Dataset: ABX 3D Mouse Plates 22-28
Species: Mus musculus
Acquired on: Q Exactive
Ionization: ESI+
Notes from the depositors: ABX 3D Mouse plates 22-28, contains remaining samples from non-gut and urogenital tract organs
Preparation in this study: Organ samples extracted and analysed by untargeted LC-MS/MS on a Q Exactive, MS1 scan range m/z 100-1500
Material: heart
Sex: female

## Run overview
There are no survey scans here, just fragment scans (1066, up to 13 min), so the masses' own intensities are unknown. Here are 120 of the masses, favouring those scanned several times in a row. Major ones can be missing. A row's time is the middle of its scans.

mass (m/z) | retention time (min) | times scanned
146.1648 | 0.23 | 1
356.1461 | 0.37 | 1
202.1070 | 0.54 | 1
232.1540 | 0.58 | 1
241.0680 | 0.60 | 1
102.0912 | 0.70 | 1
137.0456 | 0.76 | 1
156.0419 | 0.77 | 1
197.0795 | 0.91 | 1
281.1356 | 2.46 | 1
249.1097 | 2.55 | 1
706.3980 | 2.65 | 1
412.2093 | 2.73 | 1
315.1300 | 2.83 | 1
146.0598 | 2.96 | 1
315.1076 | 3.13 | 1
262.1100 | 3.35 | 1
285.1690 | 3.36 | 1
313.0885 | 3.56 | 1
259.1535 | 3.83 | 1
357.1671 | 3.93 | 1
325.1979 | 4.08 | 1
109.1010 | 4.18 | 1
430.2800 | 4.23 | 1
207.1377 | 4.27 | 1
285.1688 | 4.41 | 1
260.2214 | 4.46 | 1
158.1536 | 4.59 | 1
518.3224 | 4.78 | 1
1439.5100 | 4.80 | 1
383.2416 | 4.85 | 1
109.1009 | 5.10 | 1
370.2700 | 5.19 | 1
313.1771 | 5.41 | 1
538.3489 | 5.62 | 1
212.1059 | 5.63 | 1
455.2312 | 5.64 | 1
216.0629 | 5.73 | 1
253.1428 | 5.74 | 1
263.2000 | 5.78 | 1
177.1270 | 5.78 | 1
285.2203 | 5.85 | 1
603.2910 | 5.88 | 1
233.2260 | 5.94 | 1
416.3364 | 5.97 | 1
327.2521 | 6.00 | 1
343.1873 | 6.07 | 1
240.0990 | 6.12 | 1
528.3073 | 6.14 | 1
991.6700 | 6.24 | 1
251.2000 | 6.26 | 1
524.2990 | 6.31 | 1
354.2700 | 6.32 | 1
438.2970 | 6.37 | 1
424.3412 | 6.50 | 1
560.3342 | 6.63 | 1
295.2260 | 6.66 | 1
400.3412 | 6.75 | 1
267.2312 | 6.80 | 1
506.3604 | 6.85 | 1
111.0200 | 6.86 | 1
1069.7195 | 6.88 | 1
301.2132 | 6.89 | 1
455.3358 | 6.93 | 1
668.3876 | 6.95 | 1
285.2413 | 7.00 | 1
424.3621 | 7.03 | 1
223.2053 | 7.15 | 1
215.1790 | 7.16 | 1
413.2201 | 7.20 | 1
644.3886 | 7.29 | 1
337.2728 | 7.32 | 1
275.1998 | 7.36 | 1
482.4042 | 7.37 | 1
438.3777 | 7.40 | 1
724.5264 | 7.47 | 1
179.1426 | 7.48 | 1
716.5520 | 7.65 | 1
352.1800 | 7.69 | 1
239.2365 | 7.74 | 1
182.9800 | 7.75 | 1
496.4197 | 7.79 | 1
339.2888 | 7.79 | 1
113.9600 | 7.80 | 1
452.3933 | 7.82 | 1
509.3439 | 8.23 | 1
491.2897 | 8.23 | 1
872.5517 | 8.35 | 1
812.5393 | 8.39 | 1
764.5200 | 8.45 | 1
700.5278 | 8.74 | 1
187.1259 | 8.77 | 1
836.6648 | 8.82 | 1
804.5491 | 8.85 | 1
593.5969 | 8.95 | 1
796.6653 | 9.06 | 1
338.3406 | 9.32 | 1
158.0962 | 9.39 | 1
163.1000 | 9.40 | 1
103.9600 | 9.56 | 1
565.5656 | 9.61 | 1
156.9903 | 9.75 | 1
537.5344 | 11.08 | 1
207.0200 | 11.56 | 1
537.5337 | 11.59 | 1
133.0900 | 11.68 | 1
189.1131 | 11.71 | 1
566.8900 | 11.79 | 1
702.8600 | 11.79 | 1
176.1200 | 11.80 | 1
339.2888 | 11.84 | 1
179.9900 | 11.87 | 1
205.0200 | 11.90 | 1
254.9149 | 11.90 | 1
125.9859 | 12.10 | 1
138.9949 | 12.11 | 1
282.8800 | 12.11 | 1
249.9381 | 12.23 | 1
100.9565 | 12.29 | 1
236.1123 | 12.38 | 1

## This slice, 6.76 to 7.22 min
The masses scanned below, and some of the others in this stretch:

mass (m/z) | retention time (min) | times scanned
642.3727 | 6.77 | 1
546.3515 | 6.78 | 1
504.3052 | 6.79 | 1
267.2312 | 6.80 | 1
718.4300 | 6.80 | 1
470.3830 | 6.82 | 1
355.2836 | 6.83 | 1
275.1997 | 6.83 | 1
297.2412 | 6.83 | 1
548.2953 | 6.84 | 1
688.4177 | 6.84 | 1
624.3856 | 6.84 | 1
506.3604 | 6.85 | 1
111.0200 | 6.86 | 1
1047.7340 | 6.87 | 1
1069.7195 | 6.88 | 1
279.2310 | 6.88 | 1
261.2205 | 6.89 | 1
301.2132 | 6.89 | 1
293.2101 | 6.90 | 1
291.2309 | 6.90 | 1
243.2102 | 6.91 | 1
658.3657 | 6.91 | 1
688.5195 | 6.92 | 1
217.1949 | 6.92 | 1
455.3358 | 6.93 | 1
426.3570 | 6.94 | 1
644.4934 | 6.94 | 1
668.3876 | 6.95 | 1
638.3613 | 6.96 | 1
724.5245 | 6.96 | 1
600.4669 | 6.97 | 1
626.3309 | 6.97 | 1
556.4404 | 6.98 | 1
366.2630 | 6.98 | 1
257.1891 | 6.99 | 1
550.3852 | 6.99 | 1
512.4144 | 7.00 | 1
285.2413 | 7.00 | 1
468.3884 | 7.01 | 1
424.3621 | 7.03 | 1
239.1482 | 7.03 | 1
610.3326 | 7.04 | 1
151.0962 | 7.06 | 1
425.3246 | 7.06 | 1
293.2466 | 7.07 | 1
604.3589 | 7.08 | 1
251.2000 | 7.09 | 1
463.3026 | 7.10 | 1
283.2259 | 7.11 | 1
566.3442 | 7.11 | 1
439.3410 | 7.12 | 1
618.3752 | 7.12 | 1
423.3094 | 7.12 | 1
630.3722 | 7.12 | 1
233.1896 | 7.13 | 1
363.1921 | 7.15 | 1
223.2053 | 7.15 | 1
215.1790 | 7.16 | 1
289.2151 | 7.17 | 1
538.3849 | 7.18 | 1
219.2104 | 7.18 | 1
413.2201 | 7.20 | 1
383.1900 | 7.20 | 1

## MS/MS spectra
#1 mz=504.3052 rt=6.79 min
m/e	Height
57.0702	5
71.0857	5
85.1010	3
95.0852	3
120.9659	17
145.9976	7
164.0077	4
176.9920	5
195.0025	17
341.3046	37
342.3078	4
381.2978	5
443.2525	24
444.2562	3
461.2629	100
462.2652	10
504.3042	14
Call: [M+Na]+ of LPE 18:0, C23H48NO7P; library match, given at the level the spectrum supports. Branching and the place of the chain on the backbone are not determined. Belongs to lysophosphatidylethanolamine.
Annotated peaks:
504.3042: C23H48NNaO7P+ (precursor)
461.2629: C21H43NaO7P+ (loss of C2H5N)
443.2525: C21H41NaO6P+ (loss of C2H7NO)
381.2978: C21H42NaO4+ (loss of C2H6NO3P)
341.3046: C21H41O3+ (loss of C2H7NNaO4P)
195.0025: C3H9NaO6P+
176.9920: C3H7NaO5P+
164.0077: C2H8NNaO4P+
145.9976: C2H6NNaO3P+

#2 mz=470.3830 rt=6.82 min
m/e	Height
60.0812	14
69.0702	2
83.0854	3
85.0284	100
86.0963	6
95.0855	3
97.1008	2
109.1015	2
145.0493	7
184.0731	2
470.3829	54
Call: acylcarnitine; CAR 20:1;O; C27H51NO5; [M+H]+.
Annotated peaks:
470.3829: C27H52NO5+ (precursor)
145.0493: C6H9O4+
86.0963: C5H12N+
85.0284: C4H5O2+
60.0812: C3H10N+

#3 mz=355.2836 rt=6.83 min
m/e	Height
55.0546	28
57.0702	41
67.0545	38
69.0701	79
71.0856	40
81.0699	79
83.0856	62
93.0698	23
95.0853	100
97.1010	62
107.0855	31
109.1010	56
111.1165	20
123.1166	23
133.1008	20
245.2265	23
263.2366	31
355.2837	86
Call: C21H39O4+; most likely C21H38O4 as [M+H]+. No structure assigned. (p = 0.94). Class: Fatty Acyls.
Annotated peaks:
355.2837: C21H39O4+ (precursor)
263.2366: C18H31O+ (loss of C3H8O3)
245.2265: C18H29+
133.1008: C10H13+
123.1166: C9H15+
111.1165: C8H15+
109.1010: C8H13+
107.0855: C8H11+
97.1010: C7H13+
95.0853: C7H11+
93.0698: C7H9+
83.0856: C6H11+
81.0699: C6H9+
71.0856: C5H11+
69.0701: C5H9+
67.0545: C5H7+
57.0702: C4H9+
55.0546: C4H7+

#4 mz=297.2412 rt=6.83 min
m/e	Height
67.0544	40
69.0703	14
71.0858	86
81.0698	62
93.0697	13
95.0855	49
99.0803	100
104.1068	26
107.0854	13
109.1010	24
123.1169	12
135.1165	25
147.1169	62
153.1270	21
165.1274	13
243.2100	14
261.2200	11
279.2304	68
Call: The ion is C18H33O3+. (p = 1.00).
Annotated peaks:
279.2304: C18H31O2+ (loss of H2O)
261.2200: C18H29O+ (loss of 2 H2O)
243.2100: C18H27+ (loss of 3 H2O)
165.1274: C11H17O+ (loss of C7H16O2)
153.1270: C10H17O+ (loss of C8H16O2)
147.1169: C11H15+
135.1165: C10H15+ (loss of C8H18O3)
123.1169: C9H15+ (loss of C9H18O3)
109.1010: C8H13+ (loss of C10H20O3)
107.0854: C8H11+ (loss of C10H22O3)
99.0803: C6H11O+ (loss of C12H22O2)
95.0855: C7H11+
93.0697: C7H9+
81.0698: C6H9+
71.0858: C5H11+
69.0703: C5H9+
67.0544: C5H7+

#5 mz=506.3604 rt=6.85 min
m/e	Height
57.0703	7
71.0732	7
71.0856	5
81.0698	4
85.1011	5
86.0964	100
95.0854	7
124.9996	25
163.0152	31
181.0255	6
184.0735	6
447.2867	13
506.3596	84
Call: The ion is C26H53NO6P+. (p = 1.00). Class: Glycerophospholipids.
Annotated peaks:
506.3596: C26H53NO6P+ (precursor)
447.2867: C23H44O6P+ (loss of C3H9N)
184.0735: C5H15NO4P+
181.0255: C5H10O5P+
163.0152: C5H8O4P+
124.9996: C2H6O4P+
95.0854: C7H11+
86.0964: C5H12N+
85.1011: C6H13+
71.0856: C5H11+
57.0703: C4H9+

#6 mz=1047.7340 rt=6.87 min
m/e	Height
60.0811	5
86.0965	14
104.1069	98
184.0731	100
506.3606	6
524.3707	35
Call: The ion is C52H109N2O14P2+. (p = 0.99). Class: Glycerophospholipids.
Annotated peaks:
184.0731: C5H15NO4P+
104.1069: C5H14NO+
86.0965: C5H12N+
60.0811: C3H10N+

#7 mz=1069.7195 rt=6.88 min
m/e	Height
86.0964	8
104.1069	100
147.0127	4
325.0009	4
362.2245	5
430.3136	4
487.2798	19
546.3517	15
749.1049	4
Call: The ion is C52H108N2NaO14P2+. (p = 0.99). Class: Glycerophospholipids.
Annotated peaks:
430.3136: C21H45NNaO6+
104.1069: C5H14NO+
86.0964: C5H12N+

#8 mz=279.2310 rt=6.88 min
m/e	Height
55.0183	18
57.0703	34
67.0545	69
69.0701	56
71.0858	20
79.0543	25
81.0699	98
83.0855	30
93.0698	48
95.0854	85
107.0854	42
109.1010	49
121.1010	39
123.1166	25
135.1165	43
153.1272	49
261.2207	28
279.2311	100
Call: The ion is C18H31O2+. (p = 1.00).
Annotated peaks:
279.2311: C18H31O2+ (precursor)
261.2207: C18H29O+ (loss of H2O)
153.1272: C10H17O+ (loss of C8H14O)
135.1165: C10H15+ (loss of C8H16O2)
123.1166: C9H15+ (loss of C9H16O2)
121.1010: C9H13+ (loss of C9H18O2)
109.1010: C8H13+ (loss of C10H18O2)
107.0854: C8H11+ (loss of C10H20O2)
95.0854: C7H11+ (loss of C11H20O2)
93.0698: C7H9+ (loss of C11H22O2)
83.0855: C6H11+ (loss of C12H20O2)
81.0699: C6H9+ (loss of C12H22O2)
79.0543: C6H7+
71.0858: C5H11+
69.0701: C5H9+
67.0545: C5H7+
57.0703: C4H9+
55.0183: C3H3O+

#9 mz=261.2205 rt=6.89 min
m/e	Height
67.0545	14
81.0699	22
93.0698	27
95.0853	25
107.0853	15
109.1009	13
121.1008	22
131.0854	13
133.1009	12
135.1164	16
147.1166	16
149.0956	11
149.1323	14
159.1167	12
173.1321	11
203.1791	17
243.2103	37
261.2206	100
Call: The ion is C18H29O+. (p = 1.00).
Annotated peaks:
261.2206: C18H29O+ (precursor)
243.2103: C18H27+ (loss of H2O)
203.1791: C15H23+ (loss of C3H6O)
173.1321: C13H17+ (loss of C5H12O)
159.1167: C12H15+ (loss of C6H14O)
149.1323: C11H17+ (loss of C7H12O)
149.0956: C10H13O+ (loss of C8H16)
147.1166: C11H15+ (loss of C7H14O)
135.1164: C10H15+ (loss of C8H14O)
133.1009: C10H13+ (loss of C8H16O)
131.0854: C10H11+ (loss of C8H18O)
121.1008: C9H13+ (loss of C9H16O)
109.1009: C8H13+ (loss of C10H16O)
107.0853: C8H11+ (loss of C10H18O)
95.0853: C7H11+ (loss of C11H18O)
93.0698: C7H9+ (loss of C11H20O)
81.0699: C6H9+ (loss of C12H20O)
67.0545: C5H7+ (loss of C13H22O)

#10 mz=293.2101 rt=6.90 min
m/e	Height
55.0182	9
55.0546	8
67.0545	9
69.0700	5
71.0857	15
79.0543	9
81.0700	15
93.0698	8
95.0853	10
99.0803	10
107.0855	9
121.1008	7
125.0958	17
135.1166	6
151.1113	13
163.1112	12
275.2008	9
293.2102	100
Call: The ion is C18H29O3+. (p = 1.00). Class: Fatty Acyls.
Annotated peaks:
293.2102: C18H29O3+ (precursor)
275.2008: C18H27O2+ (loss of H2O)
163.1112: C11H15O+ (loss of C7H14O2)
151.1113: C10H15O+ (loss of C8H14O2)
135.1166: C10H15+ (loss of C8H14O3)
125.0958: C8H13O+ (loss of C10H16O2)
121.1008: C9H13+ (loss of C9H16O3)
107.0855: C8H11+ (loss of C10H18O3)
99.0803: C6H11O+ (loss of C12H18O2)
95.0853: C7H11+ (loss of C11H18O3)
93.0698: C7H9+
81.0700: C6H9+
79.0543: C6H7+
71.0857: C5H11+
69.0700: C5H9+
67.0545: C5H7+
55.0546: C4H7+
55.0182: C3H3O+

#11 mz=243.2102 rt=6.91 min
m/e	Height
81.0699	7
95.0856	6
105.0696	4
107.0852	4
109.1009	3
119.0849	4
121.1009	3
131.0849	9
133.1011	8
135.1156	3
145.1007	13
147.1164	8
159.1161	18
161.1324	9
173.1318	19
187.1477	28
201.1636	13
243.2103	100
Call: The ion is C18H27+. (p = 1.00).
Annotated peaks:
243.2103: C18H27+ (precursor)
201.1636: C15H21+ (loss of C3H6)
187.1477: C14H19+ (loss of C4H8)
173.1318: C13H17+ (loss of C5H10)
161.1324: C12H17+ (loss of C6H10)
159.1161: C12H15+ (loss of C6H12)
147.1164: C11H15+ (loss of C7H12)
145.1007: C11H13+ (loss of C7H14)
135.1156: C10H15+ (loss of C8H12)
133.1011: C10H13+ (loss of C8H14)
131.0849: C10H11+ (loss of C8H16)
121.1009: C9H13+ (loss of C9H14)
119.0849: C9H11+ (loss of C9H16)
109.1009: C8H13+ (loss of C10H14)
107.0852: C8H11+ (loss of C10H16)
105.0696: C8H9+ (loss of C10H18)
95.0856: C7H11+ (loss of C11H16)
81.0699: C6H9+ (loss of C12H18)

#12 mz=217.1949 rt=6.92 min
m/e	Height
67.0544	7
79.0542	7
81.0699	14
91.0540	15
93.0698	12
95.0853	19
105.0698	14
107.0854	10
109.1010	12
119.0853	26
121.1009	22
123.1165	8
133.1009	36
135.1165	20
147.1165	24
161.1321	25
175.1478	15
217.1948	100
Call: The ion is C16H25+. (p = 1.00).
Annotated peaks:
217.1948: C16H25+ (precursor)
175.1478: C13H19+ (loss of C3H6)
161.1321: C12H17+ (loss of C4H8)
147.1165: C11H15+ (loss of C5H10)
135.1165: C10H15+ (loss of C6H10)
133.1009: C10H13+ (loss of C6H12)
123.1165: C9H15+ (loss of C7H10)
121.1009: C9H13+ (loss of C7H12)
119.0853: C9H11+ (loss of C7H14)
109.1010: C8H13+ (loss of C8H12)
107.0854: C8H11+ (loss of C8H14)
105.0698: C8H9+ (loss of C8H16)
95.0853: C7H11+ (loss of C9H14)
93.0698: C7H9+ (loss of C9H16)
91.0540: C7H7+ (loss of C9H18)
81.0699: C6H9+ (loss of C10H16)
79.0542: C6H7+ (loss of C10H18)
67.0544: C5H7+ (loss of C11H18)

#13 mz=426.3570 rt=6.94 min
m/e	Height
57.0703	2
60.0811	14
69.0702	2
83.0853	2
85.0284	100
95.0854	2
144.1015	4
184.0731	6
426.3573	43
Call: The ion is C25H48NO4+. (p = 1.00). Class: Fatty Acyls.
Annotated peaks:
426.3573: C25H48NO4+ (precursor)
85.0284: C4H5O2+
60.0811: C3H10N+

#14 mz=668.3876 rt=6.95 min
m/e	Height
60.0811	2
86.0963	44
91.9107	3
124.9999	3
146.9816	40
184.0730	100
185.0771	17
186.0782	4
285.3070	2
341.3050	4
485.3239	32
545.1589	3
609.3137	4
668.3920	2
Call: The ion is C33H60NNaO9P+. (p = 0.93).
Annotated peaks:
668.3920: C33H60NNaO9P+ (precursor)
341.3050: C21H41O3+
146.9816: C2H5NaO4P+
86.0963: C5H12N+

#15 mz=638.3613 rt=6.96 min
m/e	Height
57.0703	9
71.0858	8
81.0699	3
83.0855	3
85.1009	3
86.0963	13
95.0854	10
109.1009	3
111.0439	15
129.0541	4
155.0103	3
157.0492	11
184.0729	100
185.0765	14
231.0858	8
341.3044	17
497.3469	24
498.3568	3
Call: The ion is C30H57NO11P+. (p = 0.94). Class: Glycerophospholipids.
Annotated peaks:
497.3469: C28H49O7+ (loss of C2H8NO4P)
341.3044: C21H41O3+
231.0858: C10H15O6+
184.0729: C5H15NO4P+
157.0492: C7H9O4+
111.0439: C6H7O2+
95.0854: C7H11+
86.0963: C5H12N+
71.0858: C5H11+
57.0703: C4H9+

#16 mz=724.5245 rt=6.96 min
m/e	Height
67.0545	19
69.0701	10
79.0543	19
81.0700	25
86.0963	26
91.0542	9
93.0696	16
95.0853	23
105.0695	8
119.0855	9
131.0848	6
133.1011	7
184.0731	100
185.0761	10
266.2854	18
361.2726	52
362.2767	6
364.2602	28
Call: The ion is C41H75NO7P+. (p = 0.99).
Annotated peaks:
364.2602: C18H39NO4P+
361.2726: C23H37O3+
184.0731: C5H15NO4P+
133.1011: C10H13+
131.0848: C10H11+
119.0855: C9H11+
105.0695: C8H9+
95.0853: C7H11+
93.0696: C7H9+
91.0542: C7H7+
86.0963: C5H12N+
81.0700: C6H9+
79.0543: C6H7+
69.0701: C5H9+
67.0545: C5H7+

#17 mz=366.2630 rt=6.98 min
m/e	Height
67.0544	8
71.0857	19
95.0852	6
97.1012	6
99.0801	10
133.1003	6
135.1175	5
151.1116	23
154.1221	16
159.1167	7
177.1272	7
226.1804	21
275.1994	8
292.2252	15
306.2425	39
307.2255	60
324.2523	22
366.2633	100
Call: The ion is C21H36NO4+. (p = 0.99).
Annotated peaks:
366.2633: C21H36NO4+ (precursor)
324.2523: C19H34NO3+ (loss of C2H2O)
307.2255: C19H31O3+ (loss of C2H5NO)
306.2425: C19H32NO2+ (loss of C2H4O2)
275.1994: C18H27O2+ (loss of C3H9NO2)
226.1804: C13H24NO2+ (loss of C8H12O2)
177.1272: C12H17O+ (loss of C9H19NO3)
159.1167: C12H15+
154.1221: C9H16NO+
151.1116: C10H15O+
135.1175: C10H15+
133.1003: C10H13+
99.0801: C6H11O+
97.1012: C7H13+
95.0852: C7H11+
71.0857: C5H11+
67.0544: C5H7+

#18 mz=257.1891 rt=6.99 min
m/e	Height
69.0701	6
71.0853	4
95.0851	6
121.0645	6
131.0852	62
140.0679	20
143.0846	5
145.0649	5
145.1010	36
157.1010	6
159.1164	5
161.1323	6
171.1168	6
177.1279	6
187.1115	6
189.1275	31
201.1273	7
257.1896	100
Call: The ion is C18H25O+. (p = 0.99).
Annotated peaks:
257.1896: C18H25O+ (precursor)
201.1273: C14H17O+ (loss of C4H8)
189.1275: C13H17O+ (loss of C5H8)
187.1115: C13H15O+ (loss of C5H10)
177.1279: C12H17O+ (loss of C6H8)
171.1168: C13H15+ (loss of C5H10O)
161.1323: C12H17+ (loss of C6H8O)
159.1164: C12H15+ (loss of C6H10O)
157.1010: C12H13+ (loss of C6H12O)
145.1010: C11H13+ (loss of C7H12O)
145.0649: C10H9O+ (loss of C8H16)
143.0846: C11H11+ (loss of C7H14O)
131.0852: C10H11+ (loss of C8H14O)
121.0645: C8H9O+ (loss of C10H16)
95.0851: C7H11+ (loss of C11H14O)
71.0853: C5H11+ (loss of C13H14O)
69.0701: C5H9+ (loss of C13H16O)

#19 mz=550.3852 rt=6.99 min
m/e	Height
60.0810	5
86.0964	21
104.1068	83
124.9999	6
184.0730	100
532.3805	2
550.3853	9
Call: Fragments are those of a lysophosphatidylcholine. Mass fits LPC 20:1, C28H56NO7P, as [M+H]+.
Annotated peaks:
550.3853: C28H57NO7P+ (precursor)
184.0730: C5H15NO4P+
124.9999: C2H6O4P+
104.1068: C5H14NO+
86.0964: C5H12N+
60.0810: C3H10N+

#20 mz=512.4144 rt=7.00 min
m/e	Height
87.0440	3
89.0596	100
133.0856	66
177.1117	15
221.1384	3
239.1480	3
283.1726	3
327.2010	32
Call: C26H58NO8+; most likely C26H54O8 as [M+NH4]+. No structure assigned. (p = 0.96). Class: Organooxygen compounds.
Annotated peaks:
327.2010: C14H31O8+ (loss of C12H27N)
177.1117: C8H17O4+
133.0856: C6H13O3+
89.0596: C4H9O2+

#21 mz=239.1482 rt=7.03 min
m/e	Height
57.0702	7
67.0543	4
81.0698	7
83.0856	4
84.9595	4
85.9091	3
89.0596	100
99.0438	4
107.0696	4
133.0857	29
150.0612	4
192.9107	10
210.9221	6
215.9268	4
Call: The ion is C10H23O6+. (p = 1.00). Class: Organooxygen compounds. Possibly formed in the source.
Annotated peaks:
133.0857: C6H13O3+ (loss of C4H10O3)
99.0438: C5H7O2+
89.0596: C4H9O2+ (loss of C6H14O4)
81.0698: C6H9+
57.0702: C4H9+ (loss of C6H14O6)

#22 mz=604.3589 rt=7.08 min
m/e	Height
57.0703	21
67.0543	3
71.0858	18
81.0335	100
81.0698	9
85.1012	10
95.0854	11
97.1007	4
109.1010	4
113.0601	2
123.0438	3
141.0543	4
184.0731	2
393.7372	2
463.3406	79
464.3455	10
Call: The ion is C30H55NO9P+. (p = 0.94).
Annotated peaks:
463.3406: C28H47O5+ (loss of C2H8NO4P)
141.0543: C7H9O3+
109.1010: C8H13+
97.1007: C7H13+
95.0854: C7H11+
85.1012: C6H13+
81.0698: C6H9+
81.0335: C5H5O+
71.0858: C5H11+
57.0703: C4H9+

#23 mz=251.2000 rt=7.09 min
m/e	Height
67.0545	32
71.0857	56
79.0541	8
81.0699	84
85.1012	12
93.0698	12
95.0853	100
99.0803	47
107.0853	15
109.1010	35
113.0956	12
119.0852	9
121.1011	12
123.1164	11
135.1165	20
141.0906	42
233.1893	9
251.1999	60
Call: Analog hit: FA 18:2;O | [M+H-H2O]+ | delta -28.0313 | -C2H4. Ion formula C16H27O2+. The scaffold is a hypothesis.
Annotated peaks:
251.1999: C16H27O2+ (precursor)
233.1893: C16H25O+ (loss of H2O)
135.1165: C10H15+ (loss of C6H12O2)
123.1164: C9H15+ (loss of C7H12O2)
121.1011: C9H13+ (loss of C7H14O2)
119.0852: C9H11+ (loss of C7H16O2)
113.0956: C7H13O+ (loss of C9H14O)
109.1010: C8H13+ (loss of C8H14O2)
107.0853: C8H11+ (loss of C8H16O2)
99.0803: C6H11O+ (loss of C10H16O)
95.0853: C7H11+ (loss of C9H16O2)
93.0698: C7H9+ (loss of C9H18O2)
85.1012: C6H13+ (loss of C10H14O2)
81.0699: C6H9+ (loss of C10H18O2)
79.0541: C6H7+ (loss of C10H20O2)
71.0857: C5H11+ (loss of C11H16O2)
67.0545: C5H7+ (loss of C11H20O2)

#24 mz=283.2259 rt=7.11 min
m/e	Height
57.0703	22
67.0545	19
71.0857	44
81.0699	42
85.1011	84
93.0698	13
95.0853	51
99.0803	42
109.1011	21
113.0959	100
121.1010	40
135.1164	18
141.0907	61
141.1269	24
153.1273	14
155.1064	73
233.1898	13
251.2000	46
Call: The ion is C17H31O3+. (p = 1.00).
Annotated peaks:
251.2000: C16H27O2+ (loss of CH4O)
233.1898: C16H25O+
155.1064: C9H15O2+ (loss of C8H16O)
153.1273: C10H17O+ (loss of C7H14O2)
141.1269: C9H17O+ (loss of C8H14O2)
141.0907: C8H13O2+ (loss of C9H18O)
135.1164: C10H15+ (loss of C7H16O3)
121.1010: C9H13+ (loss of C8H18O3)
113.0959: C7H13O+ (loss of C10H18O2)
109.1011: C8H13+ (loss of C9H18O3)
99.0803: C6H11O+ (loss of C11H20O2)
95.0853: C7H11+ (loss of C10H20O3)
93.0698: C7H9+ (loss of C10H22O3)
85.1011: C6H13+ (loss of C11H18O3)
81.0699: C6H9+
71.0857: C5H11+
67.0545: C5H7+
57.0703: C4H9+

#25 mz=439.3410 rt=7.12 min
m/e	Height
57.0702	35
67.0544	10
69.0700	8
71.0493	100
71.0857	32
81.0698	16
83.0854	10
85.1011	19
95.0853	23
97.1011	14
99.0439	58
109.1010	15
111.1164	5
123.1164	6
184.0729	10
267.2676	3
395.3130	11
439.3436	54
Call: The ion is C26H47O5+. (p = 0.97).
Annotated peaks:
439.3436: C26H47O5+ (precursor)
123.1164: C9H15+
111.1164: C8H15+
109.1010: C8H13+
99.0439: C5H7O2+
97.1011: C7H13+
95.0853: C7H11+
85.1011: C6H13+
83.0854: C6H11+
81.0698: C6H9+
71.0857: C5H11+
71.0493: C4H7O+
69.0700: C5H9+
67.0544: C5H7+
57.0702: C4H9+

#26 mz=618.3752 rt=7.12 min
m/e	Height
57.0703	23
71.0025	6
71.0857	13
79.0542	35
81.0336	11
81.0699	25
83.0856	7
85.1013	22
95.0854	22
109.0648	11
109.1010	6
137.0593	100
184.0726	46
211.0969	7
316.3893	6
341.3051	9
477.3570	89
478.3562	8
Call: The ion is C31H57NO9P+. (p = 0.91). Class: Glycerophospholipids.
Annotated peaks:
477.3570: C29H49O5+ (loss of C2H8NO4P)
341.3051: C21H41O3+
211.0969: C11H15O4+
184.0726: C5H15NO4P+
137.0593: C8H9O2+
109.1010: C8H13+
109.0648: C7H9O+
95.0854: C7H11+
85.1013: C6H13+
83.0856: C6H11+
81.0699: C6H9+
81.0336: C5H5O+
79.0542: C6H7+
71.0857: C5H11+
57.0703: C4H9+

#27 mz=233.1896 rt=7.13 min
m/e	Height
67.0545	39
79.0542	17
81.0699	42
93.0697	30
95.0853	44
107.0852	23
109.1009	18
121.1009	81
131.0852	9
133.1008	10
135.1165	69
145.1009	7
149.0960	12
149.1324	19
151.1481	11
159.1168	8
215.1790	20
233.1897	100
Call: The ion is C16H25O+. (p = 1.00).
Annotated peaks:
233.1897: C16H25O+ (precursor)
215.1790: C16H23+ (loss of H2O)
159.1168: C12H15+ (loss of C4H10O)
151.1481: C11H19+ (loss of C5H6O)
149.1324: C11H17+ (loss of C5H8O)
149.0960: C10H13O+ (loss of C6H12)
145.1009: C11H13+ (loss of C5H12O)
135.1165: C10H15+ (loss of C6H10O)
133.1008: C10H13+ (loss of C6H12O)
131.0852: C10H11+ (loss of C6H14O)
121.1009: C9H13+ (loss of C7H12O)
109.1009: C8H13+ (loss of C8H12O)
107.0852: C8H11+ (loss of C8H14O)
95.0853: C7H11+ (loss of C9H14O)
93.0697: C7H9+ (loss of C9H16O)
81.0699: C6H9+ (loss of C10H16O)
79.0542: C6H7+ (loss of C10H18O)
67.0545: C5H7+ (loss of C11H18O)

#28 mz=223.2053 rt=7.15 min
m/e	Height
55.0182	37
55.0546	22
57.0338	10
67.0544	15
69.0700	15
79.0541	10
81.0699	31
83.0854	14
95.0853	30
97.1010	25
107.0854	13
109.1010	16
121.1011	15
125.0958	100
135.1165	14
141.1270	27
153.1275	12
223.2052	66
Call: The ion is C15H27O+. (p = 1.00).
Annotated peaks:
223.2052: C15H27O+ (precursor)
153.1275: C10H17O+ (loss of C5H10)
141.1270: C9H17O+ (loss of C6H10)
135.1165: C10H15+ (loss of C5H12O)
125.0958: C8H13O+ (loss of C7H14)
121.1011: C9H13+ (loss of C6H14O)
109.1010: C8H13+ (loss of C7H14O)
107.0854: C8H11+ (loss of C7H16O)
97.1010: C7H13+ (loss of C8H14O)
95.0853: C7H11+ (loss of C8H16O)
83.0854: C6H11+ (loss of C9H16O)
81.0699: C6H9+ (loss of C9H18O)
79.0541: C6H7+ (loss of C9H20O)
69.0700: C5H9+ (loss of C10H18O)
67.0544: C5H7+ (loss of C10H20O)
57.0338: C3H5O+ (loss of C12H22)
55.0546: C4H7+ (loss of C11H20O)
55.0182: C3H3O+ (loss of C12H24)

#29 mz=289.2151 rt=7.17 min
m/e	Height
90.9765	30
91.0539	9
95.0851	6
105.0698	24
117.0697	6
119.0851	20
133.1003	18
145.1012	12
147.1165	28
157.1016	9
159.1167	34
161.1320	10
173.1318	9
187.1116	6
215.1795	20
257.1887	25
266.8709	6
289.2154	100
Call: The ion is C19H29O2+. (p = 0.99).
Annotated peaks:
289.2154: C19H29O2+ (precursor)
257.1887: C18H25O+ (loss of CH4O)
215.1795: C16H23+ (loss of C3H6O2)
187.1116: C13H15O+ (loss of C6H14O)
173.1318: C13H17+ (loss of C6H12O2)
161.1320: C12H17+ (loss of C7H12O2)
159.1167: C12H15+ (loss of C7H14O2)
157.1016: C12H13+ (loss of C7H16O2)
147.1165: C11H15+ (loss of C8H14O2)
145.1012: C11H13+ (loss of C8H16O2)
133.1003: C10H13+ (loss of C9H16O2)
119.0851: C9H11+ (loss of C10H18O2)
117.0697: C9H9+ (loss of C10H20O2)
105.0698: C8H9+ (loss of C11H20O2)
95.0851: C7H11+ (loss of C12H18O2)
91.0539: C7H7+ (loss of C12H22O2)

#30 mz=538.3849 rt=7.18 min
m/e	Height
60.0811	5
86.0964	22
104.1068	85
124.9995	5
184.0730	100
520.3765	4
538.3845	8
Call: lysophosphatidylcholine; LPC 19:0; C27H56NO7P; [M+H]+. The spectrum gives chain length, not branching or attachment site.
Annotated peaks:
538.3845: C27H57NO7P+ (precursor)
184.0730: C5H15NO4P+
124.9995: C2H6O4P+
104.1068: C5H14NO+
86.0964: C5H12N+
60.0811: C3H10N+

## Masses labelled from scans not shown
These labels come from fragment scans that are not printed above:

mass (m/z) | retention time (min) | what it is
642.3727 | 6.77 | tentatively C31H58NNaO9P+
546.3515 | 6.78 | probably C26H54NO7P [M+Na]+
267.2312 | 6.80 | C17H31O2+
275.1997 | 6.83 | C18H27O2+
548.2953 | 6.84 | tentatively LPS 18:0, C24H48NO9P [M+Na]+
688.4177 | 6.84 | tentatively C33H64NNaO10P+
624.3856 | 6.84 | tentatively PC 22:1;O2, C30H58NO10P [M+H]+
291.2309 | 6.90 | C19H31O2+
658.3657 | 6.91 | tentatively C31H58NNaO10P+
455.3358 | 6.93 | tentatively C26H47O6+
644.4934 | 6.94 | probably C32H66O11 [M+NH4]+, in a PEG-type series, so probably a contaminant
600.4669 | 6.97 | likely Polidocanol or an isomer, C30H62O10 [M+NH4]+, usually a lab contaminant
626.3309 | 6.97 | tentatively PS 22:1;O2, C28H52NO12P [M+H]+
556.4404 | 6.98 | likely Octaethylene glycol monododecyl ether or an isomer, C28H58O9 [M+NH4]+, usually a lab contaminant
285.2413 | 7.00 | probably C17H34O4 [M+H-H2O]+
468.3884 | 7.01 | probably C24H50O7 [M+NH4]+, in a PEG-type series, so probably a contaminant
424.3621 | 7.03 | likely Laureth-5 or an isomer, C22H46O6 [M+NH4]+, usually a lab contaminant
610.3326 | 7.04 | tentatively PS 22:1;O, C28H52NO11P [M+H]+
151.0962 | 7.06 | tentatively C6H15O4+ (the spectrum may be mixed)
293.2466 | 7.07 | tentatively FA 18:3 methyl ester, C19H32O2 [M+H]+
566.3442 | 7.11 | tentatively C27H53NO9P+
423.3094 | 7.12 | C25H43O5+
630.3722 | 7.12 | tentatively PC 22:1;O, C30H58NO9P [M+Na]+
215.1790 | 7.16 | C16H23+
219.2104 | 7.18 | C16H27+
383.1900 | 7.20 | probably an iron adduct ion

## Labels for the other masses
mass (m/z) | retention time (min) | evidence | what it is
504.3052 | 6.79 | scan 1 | putatively LPE 18:0, C23H48NO7P [M+Na]+
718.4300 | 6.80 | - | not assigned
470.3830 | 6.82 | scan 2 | CAR 20:1;O, C27H51NO5 [M+H]+
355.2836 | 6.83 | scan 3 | probably C21H38O4 [M+H]+
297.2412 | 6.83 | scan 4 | C18H33O3+
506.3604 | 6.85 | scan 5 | C26H53NO6P+
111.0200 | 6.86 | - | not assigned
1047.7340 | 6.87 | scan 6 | C52H109N2O14P2+
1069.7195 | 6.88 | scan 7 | C52H108N2NaO14P2+
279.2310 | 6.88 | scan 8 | C18H31O2+
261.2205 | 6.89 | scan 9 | C18H29O+
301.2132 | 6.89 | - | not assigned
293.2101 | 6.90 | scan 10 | C18H29O3+
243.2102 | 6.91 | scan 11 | C18H27+
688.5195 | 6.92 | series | likely an ethoxylated polymer, in a series 44.026 Da apart in neutral mass
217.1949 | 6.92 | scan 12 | C16H25+
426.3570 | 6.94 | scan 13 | C25H48NO4+
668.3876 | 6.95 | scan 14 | C33H60NNaO9P+
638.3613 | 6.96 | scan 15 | C30H57NO11P+
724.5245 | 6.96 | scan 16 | C41H75NO7P+
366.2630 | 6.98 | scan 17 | C21H36NO4+
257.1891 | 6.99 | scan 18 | C18H25O+
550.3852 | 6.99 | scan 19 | LPC 20:1, C28H56NO7P [M+H]+
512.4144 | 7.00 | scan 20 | probably C26H54O8 [M+NH4]+, in a PEG-type series, so probably a contaminant
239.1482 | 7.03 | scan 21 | C10H23O6+
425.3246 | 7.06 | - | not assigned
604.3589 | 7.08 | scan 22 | C30H55NO9P+
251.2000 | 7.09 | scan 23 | C16H27O2+
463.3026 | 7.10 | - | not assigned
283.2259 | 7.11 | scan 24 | C17H31O3+
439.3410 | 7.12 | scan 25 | C26H47O5+
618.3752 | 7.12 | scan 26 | C31H57NO9P+
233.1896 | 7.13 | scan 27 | C16H25O+
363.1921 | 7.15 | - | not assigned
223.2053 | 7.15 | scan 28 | C15H27O+
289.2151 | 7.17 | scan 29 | C19H29O2+
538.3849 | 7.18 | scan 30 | LPC 19:0, C27H56NO7P [M+H]+
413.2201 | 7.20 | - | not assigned